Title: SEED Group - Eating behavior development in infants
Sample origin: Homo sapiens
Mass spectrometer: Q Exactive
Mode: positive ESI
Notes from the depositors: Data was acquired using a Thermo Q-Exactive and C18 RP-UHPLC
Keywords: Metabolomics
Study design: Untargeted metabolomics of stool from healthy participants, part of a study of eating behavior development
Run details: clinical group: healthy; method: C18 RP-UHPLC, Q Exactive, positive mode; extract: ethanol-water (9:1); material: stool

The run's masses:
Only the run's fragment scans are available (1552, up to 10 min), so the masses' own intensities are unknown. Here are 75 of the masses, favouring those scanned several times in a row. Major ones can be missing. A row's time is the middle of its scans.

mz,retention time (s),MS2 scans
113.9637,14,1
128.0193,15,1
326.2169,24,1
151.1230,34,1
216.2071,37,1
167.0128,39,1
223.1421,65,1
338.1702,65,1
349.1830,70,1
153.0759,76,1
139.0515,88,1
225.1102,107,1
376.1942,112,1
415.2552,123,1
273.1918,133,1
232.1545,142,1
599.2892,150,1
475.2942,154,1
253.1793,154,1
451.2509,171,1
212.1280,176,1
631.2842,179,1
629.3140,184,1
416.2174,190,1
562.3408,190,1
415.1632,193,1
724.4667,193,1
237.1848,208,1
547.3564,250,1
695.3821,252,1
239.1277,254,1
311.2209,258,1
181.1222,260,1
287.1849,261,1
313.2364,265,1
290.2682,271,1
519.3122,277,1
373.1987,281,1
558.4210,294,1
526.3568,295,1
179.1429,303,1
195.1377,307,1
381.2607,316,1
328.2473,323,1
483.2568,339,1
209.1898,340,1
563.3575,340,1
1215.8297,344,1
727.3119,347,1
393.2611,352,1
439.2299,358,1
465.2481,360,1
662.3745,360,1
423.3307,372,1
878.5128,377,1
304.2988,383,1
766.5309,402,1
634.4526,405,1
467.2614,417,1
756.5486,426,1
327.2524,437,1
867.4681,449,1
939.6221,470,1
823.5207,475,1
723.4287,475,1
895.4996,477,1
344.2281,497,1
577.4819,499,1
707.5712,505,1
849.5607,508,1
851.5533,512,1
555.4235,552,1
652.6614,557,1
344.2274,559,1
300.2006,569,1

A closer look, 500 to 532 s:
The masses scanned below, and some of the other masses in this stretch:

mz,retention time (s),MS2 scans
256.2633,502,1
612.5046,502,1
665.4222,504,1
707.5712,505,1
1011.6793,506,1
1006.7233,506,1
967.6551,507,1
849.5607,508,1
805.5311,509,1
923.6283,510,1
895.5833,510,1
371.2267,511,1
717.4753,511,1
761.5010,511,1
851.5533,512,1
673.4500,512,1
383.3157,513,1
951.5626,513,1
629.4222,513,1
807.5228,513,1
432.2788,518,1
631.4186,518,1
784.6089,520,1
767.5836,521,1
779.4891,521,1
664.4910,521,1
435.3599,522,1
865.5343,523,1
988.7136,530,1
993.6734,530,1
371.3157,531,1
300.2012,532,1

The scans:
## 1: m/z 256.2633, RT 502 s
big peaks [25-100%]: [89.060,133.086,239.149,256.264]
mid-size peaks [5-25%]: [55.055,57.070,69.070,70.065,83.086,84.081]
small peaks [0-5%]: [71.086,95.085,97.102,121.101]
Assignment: C16H34NO+; most likely C16H33NO as [M+H]+. No structure assigned.

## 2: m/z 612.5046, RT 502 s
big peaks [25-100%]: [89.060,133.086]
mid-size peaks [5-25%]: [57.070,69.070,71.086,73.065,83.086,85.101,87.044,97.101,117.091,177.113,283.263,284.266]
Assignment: Tentatively CCCCCCCCCCCCOCCOCCOCCOCCOCCOCCOCCOCCOCCCC or a related isomer (C32H66O9, [M+NH4]+). Estimated probability 0.62. Class: Organooxygen compounds.
Peaks:
283.263 = C18H35O2+
117.091 = C6H13O2+
97.101 = C7H13+
87.044 = C4H7O2+
85.101 = C6H13+
83.086 = C6H11+
73.065 = C4H9O+
71.086 = C5H11+
69.070 = C5H9+
57.070 = C4H9+

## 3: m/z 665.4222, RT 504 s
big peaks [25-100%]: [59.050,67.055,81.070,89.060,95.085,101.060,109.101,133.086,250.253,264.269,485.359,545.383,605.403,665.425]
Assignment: Ion formula probably C35H62NaO10+. Estimated probability 0.77.
Peaks:
665.425 = precursor
605.403 = C33H58NaO8+ (C2H4O2 lost)
485.359 = C29H50NaO4+ (C6H12O6 lost)
109.101 = C8H13+
101.060 = C5H9O2+
95.085 = C7H11+
81.070 = C6H9+
67.055 = C5H7+
59.050 = C3H7O+

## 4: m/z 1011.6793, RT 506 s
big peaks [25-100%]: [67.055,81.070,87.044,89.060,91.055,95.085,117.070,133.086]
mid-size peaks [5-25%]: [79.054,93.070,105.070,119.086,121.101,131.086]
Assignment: C50H100NaO18+; most likely C50H100O18 as [M+Na]+. No structure assigned. Another ion of the same compound would help confirm this. Estimated probability 0.84.
Peaks:
131.086 = C10H11+
119.086 = C9H11+
117.070 = C9H9+
105.070 = C8H9+
95.085 = C7H11+
93.070 = C7H9+
91.055 = C7H7+
89.060 = C4H9O2+
87.044 = C4H7O2+
81.070 = C6H9+
79.054 = C6H7+
67.055 = C5H7+

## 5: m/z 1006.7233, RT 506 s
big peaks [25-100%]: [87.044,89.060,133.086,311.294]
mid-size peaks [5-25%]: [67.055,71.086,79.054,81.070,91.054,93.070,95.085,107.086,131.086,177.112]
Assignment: Appears at about the same time as scan 4, and the two masses fit one molecule, C50H100O18, as [M+Na]+ there and [M+NH4]+ here. That would make the ion C50H104NO18+.
Possible structures for C50H100O18 [M+NH4]+ (probability):
CCCCCCCCCCCCCCCCCC(=O)OCCOCCOCCOCCOCCOCCOCCOCCOCCOCCOCCOCCOCCOCCOCCOCCO (in silico) 16%
none of these 84%
Peaks:
311.294 = C20H39O2+
177.112 = C8H17O4+
131.086 = C10H11+
107.086 = C8H11+
95.085 = C7H11+
93.070 = C7H9+
91.054 = C7H7+
89.060 = C4H9O2+
87.044 = C4H7O2+
81.070 = C6H9+
79.054 = C6H7+
71.086 = C5H11+
67.055 = C5H7+

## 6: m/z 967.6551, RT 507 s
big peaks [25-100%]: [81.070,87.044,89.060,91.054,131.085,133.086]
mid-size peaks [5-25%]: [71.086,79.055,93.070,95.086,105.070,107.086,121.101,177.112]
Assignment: C48H96NaO17+; most likely C48H96O17 as [M+Na]+. No structure assigned. Another ion of the same compound would help confirm this. Estimated probability 0.70.
Peaks:
177.112 = C8H17O4+
131.085 = C10H11+
107.086 = C8H11+
105.070 = C8H9+
95.086 = C7H11+
93.070 = C7H9+
91.054 = C7H7+
89.060 = C4H9O2+
87.044 = C4H7O2+
81.070 = C6H9+
79.055 = C6H7+
71.086 = C5H11+

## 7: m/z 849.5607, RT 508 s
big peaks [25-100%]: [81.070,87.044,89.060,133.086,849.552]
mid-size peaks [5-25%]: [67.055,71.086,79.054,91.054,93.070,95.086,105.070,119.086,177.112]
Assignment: Fragments with one fitting formula: 119.086 C9H11+, 105.070 C8H9+, 95.086 C7H11+, 93.070 C7H9+, 91.054 C7H7+, 89.060 C4H9O2+, 87.044 C4H7O2+, 81.070 C6H9+, 79.054 C6H7+, 71.086 C5H11+, 67.055 C5H7+. Possible markers: 91.054 (benzyl or tropylium), 89.060 (polyethylene glycol unit). Formula: undetermined. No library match.

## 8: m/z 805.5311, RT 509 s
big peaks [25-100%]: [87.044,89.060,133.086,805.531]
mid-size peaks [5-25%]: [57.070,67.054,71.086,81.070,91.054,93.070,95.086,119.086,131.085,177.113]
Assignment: C40H78NaO14+; most likely C40H78O14 as [M+Na]+. No structure assigned. This scan alone may not settle the call. Estimated probability 0.77.
Possible structures for C40H78O14 [M+Na]+ (probability):
CCCCCCCCCCCCCCCCCC(=O)OCCOCCOCCOCCOCCOCCOCCOCCOCCOCCOCC(=O)O 35%
none of these 65%
Peaks:
805.531 = precursor
177.113 = C8H17O4+
131.085 = C10H11+
119.086 = C9H11+
95.086 = C7H11+
93.070 = C7H9+
91.054 = C7H7+
89.060 = C4H9O2+
87.044 = C4H7O2+
81.070 = C6H9+
71.086 = C5H11+
67.054 = C5H7+
57.070 = C4H9+

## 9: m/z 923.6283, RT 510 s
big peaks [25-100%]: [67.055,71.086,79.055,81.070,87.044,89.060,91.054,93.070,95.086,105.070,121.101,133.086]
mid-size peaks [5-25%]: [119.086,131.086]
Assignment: Ion formula probably C46H92NaO16+. This scan alone may not settle the call. Estimated probability 0.71.
Possible structures for C46H92O16 [M+Na]+ (probability):
CCCCCCCCCCCCCCCCCC(=O)OCCOCCOCCOCCOCCOCCOCCOCCOCCOCCOCCOCCOCCOCCO 29%
none of these 71%
Peaks:
131.086 = C10H11+
119.086 = C9H11+
105.070 = C8H9+
95.086 = C7H11+
93.070 = C7H9+
91.054 = C7H7+
89.060 = C4H9O2+
87.044 = C4H7O2+
81.070 = C6H9+
79.055 = C6H7+
71.086 = C5H11+
67.055 = C5H7+

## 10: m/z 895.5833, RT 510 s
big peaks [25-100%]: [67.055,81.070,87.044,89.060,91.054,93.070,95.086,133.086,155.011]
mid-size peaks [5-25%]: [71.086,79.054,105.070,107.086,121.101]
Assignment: Fragments with one fitting formula: 107.086 C8H11+, 105.070 C8H9+, 95.086 C7H11+, 93.070 C7H9+, 91.054 C7H7+, 89.060 C4H9O2+, 87.044 C4H7O2+, 81.070 C6H9+, 79.054 C6H7+, 71.086 C5H11+, 67.055 C5H7+. Possible markers: 91.054 (benzyl or tropylium), 89.060 (polyethylene glycol unit). Formula: undetermined. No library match.

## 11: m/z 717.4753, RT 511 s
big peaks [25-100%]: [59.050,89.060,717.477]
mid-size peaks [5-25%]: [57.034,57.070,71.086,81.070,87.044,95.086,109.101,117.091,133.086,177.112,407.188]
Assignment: Tentatively CCCCCCCCCCCCCCCCCC(=O)OCCOCCOCCOCCOCCOCCOCCOCCOCC(=O)O or a related isomer (C36H70O12, [M+Na]+). Estimated probability 0.68.
Peaks:
717.477 = precursor
407.188 = C16H32NaO10+
177.112 = C8H17O4+
117.091 = C6H13O2+
109.101 = C8H13+
95.086 = C7H11+
89.060 = C4H9O2+
87.044 = C4H7O2+
81.070 = C6H9+
71.086 = C5H11+
59.050 = C3H7O+
57.070 = C4H9+
57.034 = C3H5O+

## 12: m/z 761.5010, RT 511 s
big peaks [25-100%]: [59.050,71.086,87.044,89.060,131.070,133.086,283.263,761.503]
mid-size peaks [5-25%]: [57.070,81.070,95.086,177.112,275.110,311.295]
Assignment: Tentatively CCCCCCCCCCCCCCCCCC(=O)OCCOCCOCCOCCOCCOCCOCCOCCOCCOCC(=O)O or a related isomer (C38H74O13, [M+Na]+). This scan alone may not settle the call. Estimated probability 0.65.
Peaks:
761.503 = precursor
311.295 = C20H39O2+
283.263 = C18H35O2+
275.110 = C10H20NaO7+
177.112 = C8H17O4+
131.070 = C6H11O3+
95.086 = C7H11+
89.060 = C4H9O2+
87.044 = C4H7O2+
81.070 = C6H9+
71.086 = C5H11+
59.050 = C3H7O+
57.070 = C4H9+

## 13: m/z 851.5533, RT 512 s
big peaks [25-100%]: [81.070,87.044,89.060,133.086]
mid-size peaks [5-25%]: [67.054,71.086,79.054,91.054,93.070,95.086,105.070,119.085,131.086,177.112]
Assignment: Ion formula probably C42H84KO14+. Another ion of the same compound would help confirm this. Estimated probability 0.71.
Peaks:
177.112 = C8H17O4+
131.086 = C10H11+
119.085 = C9H11+
105.070 = C8H9+
95.086 = C7H11+
93.070 = C7H9+
91.054 = C7H7+
89.060 = C4H9O2+
87.044 = C4H7O2+
81.070 = C6H9+
79.054 = C6H7+
71.086 = C5H11+
67.054 = C5H7+

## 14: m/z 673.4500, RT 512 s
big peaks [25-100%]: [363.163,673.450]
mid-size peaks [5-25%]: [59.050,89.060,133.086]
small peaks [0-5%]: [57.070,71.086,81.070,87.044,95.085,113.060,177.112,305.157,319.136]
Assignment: Tentatively CCCCCCCCCCCCCCCCCC(=O)OCCOCCOCCOCCOCCOCCOCCOCC(=O)O or a related isomer (C34H66O11, [M+Na]+). Estimated probability 0.51.
Possible structures for C34H66O11 [M+Na]+ (probability):
CCCCCCCCCCCCCCCCCC(=O)OCCOCCOCCOCCOCCOCCOCCOCC(=O)O 39%
none of these 61%
Peaks:
673.450 = precursor
319.136 = C12H24NaO8+
305.157 = C12H26NaO7+
177.112 = C8H17O4+
113.060 = C6H9O2+
95.085 = C7H11+
89.060 = C4H9O2+
87.044 = C4H7O2+
81.070 = C6H9+
71.086 = C5H11+
59.050 = C3H7O+
57.070 = C4H9+

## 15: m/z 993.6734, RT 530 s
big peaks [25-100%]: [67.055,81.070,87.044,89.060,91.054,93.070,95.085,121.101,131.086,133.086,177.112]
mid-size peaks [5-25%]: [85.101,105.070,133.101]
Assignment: Ion formula probably C50H98NaO17+. Another ion of the same compound would help confirm this. Estimated probability 0.61.
Peaks:
177.112 = C8H17O4+
131.086 = C10H11+
105.070 = C8H9+
95.085 = C7H11+
93.070 = C7H9+
91.054 = C7H7+
89.060 = C4H9O2+
87.044 = C4H7O2+
85.101 = C6H13+
81.070 = C6H9+
67.055 = C5H7+

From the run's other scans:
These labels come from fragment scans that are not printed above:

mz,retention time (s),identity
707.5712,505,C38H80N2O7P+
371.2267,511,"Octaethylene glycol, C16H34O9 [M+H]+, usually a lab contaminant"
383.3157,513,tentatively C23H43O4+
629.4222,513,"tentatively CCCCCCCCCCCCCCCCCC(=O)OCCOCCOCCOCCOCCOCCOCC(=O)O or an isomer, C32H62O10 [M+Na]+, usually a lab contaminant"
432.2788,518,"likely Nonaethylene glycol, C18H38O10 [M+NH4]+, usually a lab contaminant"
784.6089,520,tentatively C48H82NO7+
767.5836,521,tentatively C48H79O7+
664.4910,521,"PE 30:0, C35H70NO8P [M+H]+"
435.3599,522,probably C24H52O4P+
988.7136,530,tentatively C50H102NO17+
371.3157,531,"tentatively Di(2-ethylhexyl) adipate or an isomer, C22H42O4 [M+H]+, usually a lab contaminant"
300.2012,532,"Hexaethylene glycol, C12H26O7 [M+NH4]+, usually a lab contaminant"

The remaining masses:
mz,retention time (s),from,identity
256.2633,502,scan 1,probably C16H33NO [M+H]+
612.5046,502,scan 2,"tentatively CCCCCCCCCCCCOCCOCCOCCOCCOCCOCCOCCOCCOCCCC or an isomer, C32H66O9 [M+NH4]+, usually a lab contaminant"
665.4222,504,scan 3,tentatively C35H62NaO10+
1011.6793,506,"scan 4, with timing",probably [M+Na]+ of the molecule that gives 1006.7233 (C50H100O18)
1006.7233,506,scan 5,probably C50H100O18 [M+NH4]+
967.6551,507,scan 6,probably C48H96O17 [M+Na]+
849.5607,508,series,"likely an ethoxylated polymer, one of a series 44.026 Da apart in neutral mass"
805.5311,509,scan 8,"probably C40H78O14 [M+Na]+, in a PEG-type series, so probably a contaminant"
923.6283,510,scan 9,tentatively C46H92NaO16+
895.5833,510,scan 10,unlabelled
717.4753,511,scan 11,"tentatively CCCCCCCCCCCCCCCCCC(=O)OCCOCCOCCOCCOCCOCCOCCOCCOCC(=O)O or an isomer, C36H70O12 [M+Na]+, usually a lab contaminant"
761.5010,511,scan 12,"tentatively CCCCCCCCCCCCCCCCCC(=O)OCCOCCOCCOCCOCCOCCOCCOCCOCCOCC(=O)O or an isomer, C38H74O13 [M+Na]+, usually a lab contaminant"
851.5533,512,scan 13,tentatively C42H84KO14+
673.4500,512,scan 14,"tentatively CCCCCCCCCCCCCCCCCC(=O)OCCOCCOCCOCCOCCOCCOCCOCC(=O)O or an isomer, C34H66O11 [M+Na]+, usually a lab contaminant"
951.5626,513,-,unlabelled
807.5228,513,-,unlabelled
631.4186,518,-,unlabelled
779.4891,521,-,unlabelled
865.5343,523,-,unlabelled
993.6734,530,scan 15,tentatively C50H98NaO17+

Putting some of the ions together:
- At 506 s, 2 masses probably come from one molecule, C50H100O18: 1006.7233 [M+NH4]+ and 1011.6793 [M+Na]+.